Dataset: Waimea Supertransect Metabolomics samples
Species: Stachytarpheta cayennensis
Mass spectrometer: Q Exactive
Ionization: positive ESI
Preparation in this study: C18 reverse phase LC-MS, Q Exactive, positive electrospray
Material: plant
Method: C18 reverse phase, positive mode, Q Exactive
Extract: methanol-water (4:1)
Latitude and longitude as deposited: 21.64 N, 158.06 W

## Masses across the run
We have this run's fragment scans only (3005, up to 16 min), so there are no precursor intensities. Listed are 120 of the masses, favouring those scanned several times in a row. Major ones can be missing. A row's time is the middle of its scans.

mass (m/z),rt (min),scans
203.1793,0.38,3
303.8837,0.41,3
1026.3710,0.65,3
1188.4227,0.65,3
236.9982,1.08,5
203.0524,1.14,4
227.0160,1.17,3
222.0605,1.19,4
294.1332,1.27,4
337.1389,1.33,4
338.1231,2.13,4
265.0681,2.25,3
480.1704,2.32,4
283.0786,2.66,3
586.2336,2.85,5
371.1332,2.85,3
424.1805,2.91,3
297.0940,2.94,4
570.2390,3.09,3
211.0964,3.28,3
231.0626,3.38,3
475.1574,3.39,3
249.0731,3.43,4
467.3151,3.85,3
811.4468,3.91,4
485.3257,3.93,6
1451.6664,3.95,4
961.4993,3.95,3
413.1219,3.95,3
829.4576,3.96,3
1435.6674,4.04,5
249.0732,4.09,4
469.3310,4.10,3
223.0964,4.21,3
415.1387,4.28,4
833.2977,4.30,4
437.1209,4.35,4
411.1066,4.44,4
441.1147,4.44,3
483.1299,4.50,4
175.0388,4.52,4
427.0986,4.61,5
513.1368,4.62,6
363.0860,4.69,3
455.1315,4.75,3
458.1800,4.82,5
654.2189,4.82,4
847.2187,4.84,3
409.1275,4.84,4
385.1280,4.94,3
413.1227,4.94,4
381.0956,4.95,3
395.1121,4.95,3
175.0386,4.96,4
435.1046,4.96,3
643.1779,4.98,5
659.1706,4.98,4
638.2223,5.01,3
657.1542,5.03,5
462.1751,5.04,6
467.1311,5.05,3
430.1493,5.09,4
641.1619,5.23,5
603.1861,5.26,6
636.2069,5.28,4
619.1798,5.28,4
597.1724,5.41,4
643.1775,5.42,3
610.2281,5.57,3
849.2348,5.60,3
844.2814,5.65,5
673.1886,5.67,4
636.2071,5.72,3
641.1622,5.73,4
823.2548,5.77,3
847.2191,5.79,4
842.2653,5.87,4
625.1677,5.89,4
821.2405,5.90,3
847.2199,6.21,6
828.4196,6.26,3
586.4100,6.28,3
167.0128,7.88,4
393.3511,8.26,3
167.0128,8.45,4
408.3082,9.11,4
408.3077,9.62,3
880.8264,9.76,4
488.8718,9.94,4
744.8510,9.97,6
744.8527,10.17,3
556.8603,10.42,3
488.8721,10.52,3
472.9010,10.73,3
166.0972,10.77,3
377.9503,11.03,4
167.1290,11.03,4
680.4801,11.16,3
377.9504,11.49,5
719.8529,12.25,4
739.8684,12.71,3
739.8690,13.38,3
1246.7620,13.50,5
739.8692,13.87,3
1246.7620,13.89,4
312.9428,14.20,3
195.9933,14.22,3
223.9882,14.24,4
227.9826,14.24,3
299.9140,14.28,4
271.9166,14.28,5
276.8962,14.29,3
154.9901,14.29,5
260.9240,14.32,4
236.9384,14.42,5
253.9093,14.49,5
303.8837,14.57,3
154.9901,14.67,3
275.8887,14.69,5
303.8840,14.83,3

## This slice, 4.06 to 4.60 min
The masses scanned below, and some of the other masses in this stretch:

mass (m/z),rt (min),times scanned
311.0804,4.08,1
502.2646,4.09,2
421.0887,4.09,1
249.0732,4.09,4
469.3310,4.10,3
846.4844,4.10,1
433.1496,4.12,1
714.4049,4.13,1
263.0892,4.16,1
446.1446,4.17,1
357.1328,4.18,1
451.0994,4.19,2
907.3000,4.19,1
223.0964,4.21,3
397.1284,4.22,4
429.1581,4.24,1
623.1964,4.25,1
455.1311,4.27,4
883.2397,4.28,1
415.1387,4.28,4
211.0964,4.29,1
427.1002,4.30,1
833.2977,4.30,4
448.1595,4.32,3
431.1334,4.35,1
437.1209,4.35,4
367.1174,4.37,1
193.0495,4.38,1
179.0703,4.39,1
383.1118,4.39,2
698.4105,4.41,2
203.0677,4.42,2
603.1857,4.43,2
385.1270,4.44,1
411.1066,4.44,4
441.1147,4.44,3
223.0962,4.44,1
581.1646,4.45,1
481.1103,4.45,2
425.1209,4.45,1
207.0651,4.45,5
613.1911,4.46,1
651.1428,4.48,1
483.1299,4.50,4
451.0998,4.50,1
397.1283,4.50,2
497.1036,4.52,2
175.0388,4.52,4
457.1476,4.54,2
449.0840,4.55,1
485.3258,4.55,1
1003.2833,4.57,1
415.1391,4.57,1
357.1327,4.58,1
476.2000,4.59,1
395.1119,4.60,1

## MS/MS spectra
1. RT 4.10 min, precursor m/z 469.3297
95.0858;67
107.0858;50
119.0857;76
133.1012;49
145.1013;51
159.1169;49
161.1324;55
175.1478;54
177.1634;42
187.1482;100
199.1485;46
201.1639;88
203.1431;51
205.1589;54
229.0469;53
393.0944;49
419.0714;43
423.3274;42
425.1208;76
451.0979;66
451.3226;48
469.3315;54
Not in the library, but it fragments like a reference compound (C=C(C)C1CCC2(C(=O)O)CCC3(C)C(CCC4C5(C)CCC(=O)C(C)(C)C5C(O)CC43C)C12) offset by -2.0157 = -H2. That gives C30H44O4 ([M+H]+). The link is tentative.
Peak assignments: 95.0858 C7H11+ | 107.0858 C8H11+ | 119.0857 C9H11+ | 133.1012 C10H13+ | 145.1013 C11H13+ | 159.1169 C12H15+ | 161.1324 C12H17+ | 175.1478 C13H19+ | 177.1634 C13H21+ | 187.1482 C14H19+ | 199.1485 C15H19+ | 201.1639 C15H21+ | 203.1431 C14H19O+ | 205.1589 C14H21O+ | 451.3226 C30H43O3+ | 469.3315 precursor

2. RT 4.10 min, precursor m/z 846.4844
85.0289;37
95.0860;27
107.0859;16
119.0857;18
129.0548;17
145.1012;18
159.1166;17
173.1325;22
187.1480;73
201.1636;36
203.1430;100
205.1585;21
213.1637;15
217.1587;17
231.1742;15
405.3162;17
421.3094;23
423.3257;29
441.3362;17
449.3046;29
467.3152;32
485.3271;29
Ion C42H72NO16+, likely [M+NH4]+ of C42H68O16; structure open.
Peak assignments: 85.0289 C4H5O2+ | 95.0860 C7H11+ | 107.0859 C8H11+ | 119.0857 C9H11+ | 129.0548 C6H9O3+ | 145.1012 C11H13+ | 159.1166 C12H15+ | 173.1325 C13H17+ | 187.1480 C14H19+ | 201.1636 C15H21+ | 203.1430 C14H19O+ | 205.1585 C14H21O+ | 213.1637 C16H21+ | 217.1587 C15H21O+ | 231.1742 C16H23O+ | 405.3162 C29H41O+ | 421.3094 C29H41O2+ | 423.3257 C29H43O2+ | 441.3362 C29H45O3+ | 449.3046 C30H41O3+ | 485.3271 C30H45O5+

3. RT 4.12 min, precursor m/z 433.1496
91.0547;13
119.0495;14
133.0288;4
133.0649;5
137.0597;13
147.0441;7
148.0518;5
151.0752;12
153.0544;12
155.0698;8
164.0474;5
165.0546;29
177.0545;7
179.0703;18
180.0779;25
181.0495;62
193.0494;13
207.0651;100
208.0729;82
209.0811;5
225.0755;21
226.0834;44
Ion C22H25O9+, likely [M+H]+ of C22H24O9; structure open.
Peak assignments: 91.0547 C7H7+ | 119.0495 C8H7O+ | 133.0288 C8H5O2+ | 133.0649 C9H9O+ | 137.0597 C8H9O2+ | 147.0441 C9H7O2+ | 151.0752 C9H11O2+ | 153.0544 C8H9O3+ | 155.0698 C8H11O3+ | 165.0546 C9H9O3+ | 177.0545 C10H9O3+ | 179.0703 C10H11O3+ | 180.0779 C10H12O3+• | 181.0495 C9H9O4+ | 193.0494 C10H9O4+ | 207.0651 C11H11O4+ | 208.0729 C11H12O4+• | 209.0811 C11H13O4+ | 225.0755 C11H13O5+ | 226.0834 C11H14O5+•
Candidates for C22H24O9 [M+H]+, with the chance of each: COc1cc(C(=O)C(CO)Oc2c(OC)cc(C=CC=O)cc2OC)cc(OC)c1O (in silico) 16% | COc1cc(C(C)=O)ccc1OC(CO)C(=O)c1cc(OC)c(OC(C)=O)c(OC)c1 6% | none of these 78%

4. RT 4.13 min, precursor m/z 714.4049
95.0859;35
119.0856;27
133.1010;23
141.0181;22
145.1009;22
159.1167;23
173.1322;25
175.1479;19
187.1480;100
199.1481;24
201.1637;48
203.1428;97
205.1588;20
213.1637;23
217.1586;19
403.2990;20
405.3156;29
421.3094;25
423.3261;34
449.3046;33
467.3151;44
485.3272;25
Ion C36H60NO13+, likely [M+NH4]+ of C36H56O13; structure open.
Peak assignments: 95.0859 C7H11+ | 119.0856 C9H11+ | 133.1010 C10H13+ | 141.0181 C6H5O4+ | 145.1009 C11H13+ | 159.1167 C12H15+ | 173.1322 C13H17+ | 175.1479 C13H19+ | 187.1480 C14H19+ | 199.1481 C15H19+ | 201.1637 C15H21+ | 203.1428 C14H19O+ | 205.1588 C14H21O+ | 213.1637 C16H21+ | 217.1586 C15H21O+ | 423.3261 C29H43O2+ | 485.3272 C30H45O5+

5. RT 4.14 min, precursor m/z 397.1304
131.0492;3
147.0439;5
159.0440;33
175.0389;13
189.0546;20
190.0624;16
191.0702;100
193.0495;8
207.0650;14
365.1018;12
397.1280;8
Ion formula probably C22H21O7+.
Peak assignments: 147.0439 C9H7O2+ | 159.0440 C10H7O2+ | 175.0389 C10H7O3+ | 189.0546 C11H9O3+ | 190.0624 C11H10O3+• | 191.0702 C11H11O3+ | 193.0495 C10H9O4+ | 207.0650 C11H11O4+ | 365.1018 C21H17O6+ | 397.1280 precursor

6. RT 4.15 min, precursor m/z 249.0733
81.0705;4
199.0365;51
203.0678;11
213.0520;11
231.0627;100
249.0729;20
Tentatively Genipin, COC(=O)C1=COC(O)C2C(CO)=CCC12 (C11H14O5, [M+Na]+). Likely class: Prenol lipids.
Peak assignments: 203.0678 C10H12NaO3+ | 231.0627 C11H12NaO4+ | 249.0729 precursor
Candidates for C11H14O5 [M+Na]+, with the chance of each: Genipin, COC(=O)C1=COC(O)C2C(CO)=CCC12 58% | COC(=O)C1=C2CCC(C)=C2C(O)OC1O 7% | none of these 35%

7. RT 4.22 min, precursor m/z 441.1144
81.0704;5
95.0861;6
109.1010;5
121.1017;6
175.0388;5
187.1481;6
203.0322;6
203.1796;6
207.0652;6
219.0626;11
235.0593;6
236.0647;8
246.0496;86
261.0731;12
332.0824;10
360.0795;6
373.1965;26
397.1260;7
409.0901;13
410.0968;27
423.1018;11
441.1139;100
Precursor loses CH4O to 409.0901. Small ions: 121.1017 C9H13+, 109.1010 C8H13+, 95.0861 C7H11+, 81.0704 C6H9+.

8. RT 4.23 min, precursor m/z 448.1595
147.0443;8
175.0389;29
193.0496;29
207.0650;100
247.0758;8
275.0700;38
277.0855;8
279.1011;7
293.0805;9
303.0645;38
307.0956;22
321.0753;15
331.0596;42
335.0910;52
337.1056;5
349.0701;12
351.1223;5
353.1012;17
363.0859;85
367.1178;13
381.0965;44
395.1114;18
Ion formula probably C22H26NO9+. Another ion of the same compound would help confirm this.
Peak assignments: 147.0443 C9H7O2+ | 175.0389 C10H7O3+ | 193.0496 C10H9O4+ | 207.0650 C11H11O4+ | 279.1011 C18H15O3+ | 321.0753 C19H13O5+ | 331.0596 C20H11O5+ | 335.0910 C20H15O5+ | 349.0701 C20H13O6+ | 351.1223 C21H19O5+ | 363.0859 C21H15O6+ | 367.1178 C21H19O6+ | 381.0965 C21H17O7+

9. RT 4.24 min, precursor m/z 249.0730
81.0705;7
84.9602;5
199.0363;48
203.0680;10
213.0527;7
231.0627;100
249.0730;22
Tentatively Genipin, COC(=O)C1=COC(O)C2C(CO)=CCC12 (C11H14O5, [M+Na]+).
Peak assignments: 81.0705 C6H9+ | 203.0680 C10H12NaO3+ | 231.0627 C11H12NaO4+ | 249.0730 precursor
Candidates for C11H14O5 [M+Na]+, with the chance of each: Genipin, COC(=O)C1=COC(O)C2C(CO)=CCC12 58% | COC(=O)C1=C2CCC(C)=C2C(O)OC1O 7% | none of these 35%

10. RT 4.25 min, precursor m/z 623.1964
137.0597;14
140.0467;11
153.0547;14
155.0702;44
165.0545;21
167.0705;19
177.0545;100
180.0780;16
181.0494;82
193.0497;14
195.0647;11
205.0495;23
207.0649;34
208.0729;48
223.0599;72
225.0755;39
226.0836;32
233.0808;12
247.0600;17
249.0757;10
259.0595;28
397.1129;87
Ion C29H35O15+, likely [M+H]+ of C29H34O15; structure open.
Peak assignments: 137.0597 C8H9O2+ | 140.0467 C7H8O3+• | 153.0547 C8H9O3+ | 155.0702 C8H11O3+ | 165.0545 C9H9O3+ | 167.0705 C9H11O3+ | 177.0545 C10H9O3+ | 180.0780 C10H12O3+• | 181.0494 C9H9O4+ | 193.0497 C10H9O4+ | 195.0647 C10H11O4+ | 205.0495 C11H9O4+ | 207.0649 C11H11O4+ | 208.0729 C11H12O4+• | 223.0599 C11H11O5+ | 225.0755 C11H13O5+ | 226.0836 C11H14O5+• | 233.0808 C13H13O4+ | 247.0600 C13H11O5+ | 249.0757 C13H13O5+ | 397.1129 C18H21O10+

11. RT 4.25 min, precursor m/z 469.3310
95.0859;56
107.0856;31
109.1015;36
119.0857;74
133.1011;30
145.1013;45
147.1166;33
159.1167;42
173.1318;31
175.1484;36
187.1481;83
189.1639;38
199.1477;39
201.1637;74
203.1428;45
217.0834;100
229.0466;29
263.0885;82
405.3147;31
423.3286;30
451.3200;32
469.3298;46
Composition C30H45O4+; not identified further. Likely class: Prenol lipids.
Peak assignments: 95.0859 C7H11+ | 107.0856 C8H11+ | 109.1015 C8H13+ | 119.0857 C9H11+ | 133.1011 C10H13+ | 145.1013 C11H13+ | 147.1166 C11H15+ | 159.1167 C12H15+ | 173.1318 C13H17+ | 175.1484 C13H19+ | 187.1481 C14H19+ | 189.1639 C14H21+ | 199.1477 C15H19+ | 201.1637 C15H21+ | 203.1428 C14H19O+ | 405.3147 C29H41O+ | 451.3200 C30H43O3+ | 469.3298 precursor

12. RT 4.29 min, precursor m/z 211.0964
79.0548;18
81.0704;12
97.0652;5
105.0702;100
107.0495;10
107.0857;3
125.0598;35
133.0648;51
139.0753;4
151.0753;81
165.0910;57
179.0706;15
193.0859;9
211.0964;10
Composition C11H15O4+; not identified further.
Peak assignments: 79.0548 C6H7+ | 81.0704 C6H9+ | 97.0652 C6H9O+ | 105.0702 C8H9+ | 107.0495 C7H7O+ | 125.0598 C7H9O2+ | 133.0648 C9H9O+ | 151.0753 C9H11O2+ | 165.0910 C10H13O2+ | 179.0706 C10H11O3+ | 193.0859 C11H13O3+ | 211.0964 precursor
Candidates for C11H14O4 [M+H]+, with the chance of each: COC(=O)C1CC=CC2(C)COC(=O)C12 4% | COC(=O)C1CC=CC2C(C)OC(=O)C12 3% | COC(=O)C1COC(=O)C2=C(C)CCC21 (in silico) 3% | none of these 90%

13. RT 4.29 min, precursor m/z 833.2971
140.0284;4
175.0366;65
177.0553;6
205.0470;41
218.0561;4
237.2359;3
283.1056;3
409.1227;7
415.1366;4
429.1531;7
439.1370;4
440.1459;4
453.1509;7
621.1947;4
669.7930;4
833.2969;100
Ion C42H50NaO16+, likely [M+Na]+ of C42H50O16; structure open.
Peak assignments: 175.0366 C8H8NaO3+ | 177.0553 C10H9O3+ | 205.0470 C9H10NaO4+ | 409.1227 C30H17O2+ | 415.1366 C20H24NaO8+ | 429.1531 C21H26NaO8+ | 439.1370 C22H24NaO8+ | 453.1509 C32H21O3+ | 621.1947 C31H34NaO12+ | 833.2969 precursor
Candidates for C42H50O16 [M+Na]+, with the chance of each: COc1cc(C(O)C(CO)Oc2c(OC)cc(C3OCC4C(c5cc(OC)c(OC(CO)C(O)c6ccc(O)c(OC)c6)c(OC)c5)OCC34)cc2OC)ccc1O 22% | COc1cc(C(O)C(CO)Oc2ccc(C(O)C(CO)Oc3c(OC)cc(C4OCC5C(c6cc(OC)c(O)c(OC)c6)OCC45)cc3OC)cc2OC)ccc1O 6% | COc1cc(C(O)C(CO)Oc2c(OC)cc(C(O)C(CO)Oc3c(OC)cc(C4Oc5c(OC)cc(C=CCO)cc5C4CO)cc3OC)cc2OC)ccc1O 5% | COc1cc(C(O)C(CO)Oc2c(OC)cc(C3OCC4C(c5cc(OC)c(OC(CO)C(O)c6cccc(O)c6OC)c(OC)c5)OCC34)cc2OC)ccc1O 4% | none of these 63%

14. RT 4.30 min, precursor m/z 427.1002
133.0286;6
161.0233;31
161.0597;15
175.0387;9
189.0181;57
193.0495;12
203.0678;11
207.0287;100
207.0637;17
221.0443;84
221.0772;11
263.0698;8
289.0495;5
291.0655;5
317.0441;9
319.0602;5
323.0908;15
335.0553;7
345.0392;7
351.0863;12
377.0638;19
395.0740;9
Formula candidates: C20H20NaO9+ 0.12.

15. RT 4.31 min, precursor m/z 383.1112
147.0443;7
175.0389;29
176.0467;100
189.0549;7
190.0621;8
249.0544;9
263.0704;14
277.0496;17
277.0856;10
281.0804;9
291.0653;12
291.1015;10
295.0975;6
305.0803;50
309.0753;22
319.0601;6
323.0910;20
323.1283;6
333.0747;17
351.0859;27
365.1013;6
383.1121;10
Composition C21H19O7+; not identified further.
Peak assignments: 147.0443 C9H7O2+ | 175.0389 C10H7O3+ | 176.0467 C10H8O3+• | 189.0549 C11H9O3+ | 249.0544 C16H9O3+ | 263.0704 C17H11O3+ | 277.0496 C17H9O4+ | 277.0856 C18H13O3+ | 281.0804 C17H13O4+ | 291.0653 C18H11O4+ | 291.1015 C19H15O3+ | 295.0975 C18H15O4+ | 305.0803 C19H13O4+ | 309.0753 C18H13O5+ | 319.0601 C19H11O5+ | 323.0910 C19H15O5+ | 351.0859 C20H15O6+ | 365.1013 C21H17O6+ | 383.1121 precursor

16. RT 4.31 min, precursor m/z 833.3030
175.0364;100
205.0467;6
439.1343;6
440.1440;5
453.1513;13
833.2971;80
Ion C42H50NaO16+, likely [M+Na]+ of C42H50O16; structure open.
Peak assignments: 175.0364 C8H8NaO3+ | 205.0467 C9H10NaO4+ | 439.1343 C31H19O3+ | 453.1513 C23H26NaO8+ | 833.2971 precursor
Candidates for C42H50O16 [M+Na]+, with the chance of each: COc1cc(C(O)C(CO)Oc2c(OC)cc(C3OCC4C(c5cc(OC)c(OC(CO)C(O)c6ccc(O)c(OC)c6)c(OC)c5)OCC34)cc2OC)ccc1O 22% | COc1cc(C(O)C(CO)Oc2ccc(C(O)C(CO)Oc3c(OC)cc(C4OCC5C(c6cc(OC)c(O)c(OC)c6)OCC45)cc3OC)cc2OC)ccc1O 6% | COc1cc(C(O)C(CO)Oc2c(OC)cc(C(O)C(CO)Oc3c(OC)cc(C4Oc5c(OC)cc(C=CCO)cc5C4CO)cc3OC)cc2OC)ccc1O 5% | COc1cc(C(O)C(CO)Oc2c(OC)cc(C3OCC4C(c5cc(OC)c(OC(CO)C(O)c6cccc(O)c6OC)c(OC)c5)OCC34)cc2OC)ccc1O 4% | none of these 63%

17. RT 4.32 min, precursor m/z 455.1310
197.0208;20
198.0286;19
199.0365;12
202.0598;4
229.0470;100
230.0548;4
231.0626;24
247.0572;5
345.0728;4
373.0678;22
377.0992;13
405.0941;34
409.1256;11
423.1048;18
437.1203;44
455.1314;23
Ion formula probably C22H24NaO9+.
Peak assignments: 197.0208 C10H6NaO3+ | 198.0286 C10H7NaO3+• | 199.0365 C10H8NaO3+ | 229.0470 C11H10NaO4+ | 231.0626 C11H12NaO4+ | 377.0992 C20H18NaO6+ | 409.1256 C21H22NaO7+ | 423.1048 C21H20NaO8+ | 437.1203 C22H22NaO8+ | 455.1314 precursor

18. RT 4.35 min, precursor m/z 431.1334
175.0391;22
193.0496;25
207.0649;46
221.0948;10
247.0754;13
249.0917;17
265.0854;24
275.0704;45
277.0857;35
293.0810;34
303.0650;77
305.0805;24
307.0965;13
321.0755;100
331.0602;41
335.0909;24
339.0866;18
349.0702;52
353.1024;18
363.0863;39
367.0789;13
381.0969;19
Ion C22H23O9+, likely [M+H]+ of C22H22O9; structure open.
Peak assignments: 175.0391 C10H7O3+ | 193.0496 C10H9O4+ | 207.0649 C11H11O4+ | 247.0754 C17H11O2+ | 249.0917 C17H13O2+ | 265.0854 C17H13O3+ | 277.0857 C18H13O3+ | 293.0810 C18H13O4+ | 303.0650 C19H11O4+ | 305.0805 C19H13O4+ | 307.0965 C19H15O4+ | 321.0755 C19H13O5+ | 331.0602 C20H11O5+ | 335.0909 C20H15O5+ | 339.0866 C19H15O6+ | 349.0702 C20H13O6+ | 353.1024 C20H17O6+ | 363.0863 C21H15O6+ | 381.0969 C21H17O7+

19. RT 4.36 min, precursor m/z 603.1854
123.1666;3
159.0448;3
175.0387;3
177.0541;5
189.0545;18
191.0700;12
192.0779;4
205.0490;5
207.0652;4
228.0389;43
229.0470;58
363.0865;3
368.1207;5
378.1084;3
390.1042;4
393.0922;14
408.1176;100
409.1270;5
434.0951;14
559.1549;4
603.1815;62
Ion formula probably C31H32NaO11+. A better scan would help confirm this.
Peak assignments: 177.0541 C10H9O3+ | 189.0545 C11H9O3+ | 191.0700 C11H11O3+ | 205.0490 C11H9O4+ | 207.0652 C11H11O4+ | 228.0389 C11H9NaO4+• | 229.0470 C11H10NaO4+ | 408.1176 C21H21NaO7+• | 409.1270 C21H22NaO7+ | 603.1815 precursor
Candidates for C31H32O11 [M+Na]+, with the chance of each: COc1cc(C(=O)C(CO)Oc2c(OC)cc(C3Oc4c(OC)cc(C=CC=O)cc4C3CO)cc2OC)ccc1O (in silico) 10% | none of these 90%

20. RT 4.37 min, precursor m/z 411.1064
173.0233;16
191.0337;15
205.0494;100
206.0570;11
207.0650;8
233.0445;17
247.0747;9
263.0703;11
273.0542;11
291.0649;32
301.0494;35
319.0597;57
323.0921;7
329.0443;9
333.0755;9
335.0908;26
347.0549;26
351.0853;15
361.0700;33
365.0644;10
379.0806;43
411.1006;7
Ion formula probably C22H19O8+.
Peak assignments: 191.0337 C10H7O4+ | 205.0494 C11H9O4+ | 206.0570 C11H10O4+• | 207.0650 C11H11O4+ | 233.0445 C12H9O5+ | 263.0703 C17H11O3+ | 291.0649 C18H11O4+ | 319.0597 C19H11O5+ | 323.0921 C19H15O5+ | 333.0755 C20H13O5+ | 335.0908 C20H15O5+ | 347.0549 C20H11O6+ | 361.0700 C21H13O6+ | 379.0806 C21H15O7+

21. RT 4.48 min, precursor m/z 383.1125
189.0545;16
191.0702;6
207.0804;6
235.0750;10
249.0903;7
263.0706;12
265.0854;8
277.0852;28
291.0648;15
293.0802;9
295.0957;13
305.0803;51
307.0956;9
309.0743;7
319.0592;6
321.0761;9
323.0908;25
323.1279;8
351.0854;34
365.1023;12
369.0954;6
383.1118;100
Composition C21H19O7+; not identified further.
Peak assignments: 189.0545 C11H9O3+ | 191.0702 C11H11O3+ | 207.0804 C15H11O+ | 235.0750 C16H11O2+ | 263.0706 C17H11O3+ | 265.0854 C17H13O3+ | 291.0648 C18H11O4+ | 305.0803 C19H13O4+ | 321.0761 C19H13O5+ | 323.0908 C19H15O5+ | 365.1023 C21H17O6+ | 383.1118 precursor

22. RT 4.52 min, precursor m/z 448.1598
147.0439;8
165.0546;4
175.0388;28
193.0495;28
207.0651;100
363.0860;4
Ion formula probably C22H26NO9+.
Peak assignments: 147.0439 C9H7O2+ | 165.0546 C9H9O3+ | 175.0388 C10H7O3+ | 193.0495 C10H9O4+ | 207.0651 C11H11O4+

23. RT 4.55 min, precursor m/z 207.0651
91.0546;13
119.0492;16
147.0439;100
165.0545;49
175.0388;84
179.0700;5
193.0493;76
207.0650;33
Composition C11H11O4+; not identified further.
Peak assignments: 91.0546 C7H7+ | 119.0492 C8H7O+ | 147.0439 C9H7O2+ | 165.0545 C9H9O3+ | 175.0388 C10H7O3+ | 179.0700 C10H11O3+ | 193.0493 C10H9O4+ | 207.0650 precursor

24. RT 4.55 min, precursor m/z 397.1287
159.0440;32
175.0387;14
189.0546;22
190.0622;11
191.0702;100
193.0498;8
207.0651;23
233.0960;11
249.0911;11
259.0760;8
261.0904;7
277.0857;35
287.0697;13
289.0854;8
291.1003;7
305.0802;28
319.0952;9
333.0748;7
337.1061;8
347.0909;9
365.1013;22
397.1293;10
Composition C22H21O7+; not identified further.
Peak assignments: 159.0440 C10H7O2+ | 175.0387 C10H7O3+ | 189.0546 C11H9O3+ | 190.0622 C11H10O3+• | 191.0702 C11H11O3+ | 193.0498 C10H9O4+ | 207.0651 C11H11O4+ | 233.0960 C17H13O+ | 249.0911 C17H13O2+ | 259.0760 C18H11O2+ | 277.0857 C18H13O3+ | 289.0854 C19H13O3+ | 347.0909 C21H15O5+ | 365.1013 C21H17O6+ | 397.1293 precursor
Candidates for C22H20O7 [M+H]+, with the chance of each: Preussomerin YT2, COC1CCC23Oc4cccc5c4C(Oc4ccc(O)c1c42)(O3)C(OC)CC5=O 13% | COC(=O)C1=COC2OC3C(=Cc4ccc(C)c(OC)c4)C(=O)OC34C=CC1C24 3% | none of these 84%

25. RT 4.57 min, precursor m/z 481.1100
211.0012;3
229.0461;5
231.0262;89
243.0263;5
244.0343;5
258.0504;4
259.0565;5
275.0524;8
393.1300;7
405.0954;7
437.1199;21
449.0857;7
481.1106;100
Ion C23H22NaO10+, likely [M+Na]+ of C23H22O10; structure open.
Peak assignments: 231.0262 C10H8NaO5+ | 243.0263 C11H8NaO5+ | 275.0524 C12H12NaO6+ | 405.0954 C21H18NaO7+ | 437.1199 C22H22NaO8+ | 449.0857 C22H18NaO9+ | 481.1106 precursor

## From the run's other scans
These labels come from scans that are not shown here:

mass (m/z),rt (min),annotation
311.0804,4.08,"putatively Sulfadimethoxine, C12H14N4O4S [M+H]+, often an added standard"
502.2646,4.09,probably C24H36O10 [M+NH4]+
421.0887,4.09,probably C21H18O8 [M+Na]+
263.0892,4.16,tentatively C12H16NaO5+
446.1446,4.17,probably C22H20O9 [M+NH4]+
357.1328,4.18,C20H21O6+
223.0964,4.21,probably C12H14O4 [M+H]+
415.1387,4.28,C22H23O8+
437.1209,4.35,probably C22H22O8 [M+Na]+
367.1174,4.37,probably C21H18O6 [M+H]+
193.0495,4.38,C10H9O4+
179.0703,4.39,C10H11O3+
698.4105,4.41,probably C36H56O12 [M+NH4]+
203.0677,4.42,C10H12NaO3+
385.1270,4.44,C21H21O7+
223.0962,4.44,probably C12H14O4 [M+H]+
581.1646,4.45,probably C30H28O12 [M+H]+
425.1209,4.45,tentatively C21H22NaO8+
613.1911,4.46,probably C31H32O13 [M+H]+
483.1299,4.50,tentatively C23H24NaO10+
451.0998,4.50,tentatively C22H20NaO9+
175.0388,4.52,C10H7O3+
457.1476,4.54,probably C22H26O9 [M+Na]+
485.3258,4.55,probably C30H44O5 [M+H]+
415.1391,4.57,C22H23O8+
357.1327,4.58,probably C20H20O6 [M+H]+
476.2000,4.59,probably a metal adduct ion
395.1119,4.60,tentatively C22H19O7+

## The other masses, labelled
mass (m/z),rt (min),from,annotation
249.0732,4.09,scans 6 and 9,"tentatively Genipin, C11H14O5 [M+Na]+"
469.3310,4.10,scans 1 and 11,probably C30H44O4 [M+H]+
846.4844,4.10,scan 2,probably C42H68O16 [M+NH4]+
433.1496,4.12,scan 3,probably C22H24O9 [M+H]+
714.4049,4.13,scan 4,probably C36H56O13 [M+NH4]+
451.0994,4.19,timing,probably [M+Na]+ of the molecule that gives 446.1446 (C22H20O9)
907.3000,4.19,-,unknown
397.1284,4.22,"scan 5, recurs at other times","tentatively C22H21O7+ (perhaps background, or a peak's tail)"
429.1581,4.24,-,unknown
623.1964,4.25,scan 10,probably C29H34O15 [M+H]+
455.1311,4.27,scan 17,tentatively C22H24NaO9+
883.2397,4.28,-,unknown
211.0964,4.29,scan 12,C11H15O4+
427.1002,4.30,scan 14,unknown
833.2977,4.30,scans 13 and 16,probably C42H50O16 [M+Na]+
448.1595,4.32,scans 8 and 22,tentatively C22H26NO9+
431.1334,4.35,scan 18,probably C22H22O9 [M+H]+
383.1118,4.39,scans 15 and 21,C21H19O7+
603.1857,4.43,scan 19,tentatively C31H32NaO11+
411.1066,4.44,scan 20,tentatively C22H19O8+
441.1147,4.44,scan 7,unknown
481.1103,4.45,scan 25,probably C23H22O10 [M+Na]+
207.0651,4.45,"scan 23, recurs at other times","C11H11O4+ (perhaps background, or a peak's tail)"
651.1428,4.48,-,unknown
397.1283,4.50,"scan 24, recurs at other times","C22H21O7+ (perhaps background, or a peak's tail)"
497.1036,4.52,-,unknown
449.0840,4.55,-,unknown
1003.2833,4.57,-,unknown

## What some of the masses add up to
- At 4.17 min, 2 masses probably come from one molecule, C22H20O9: 446.1446 [M+NH4]+ and 451.0994 [M+Na]+.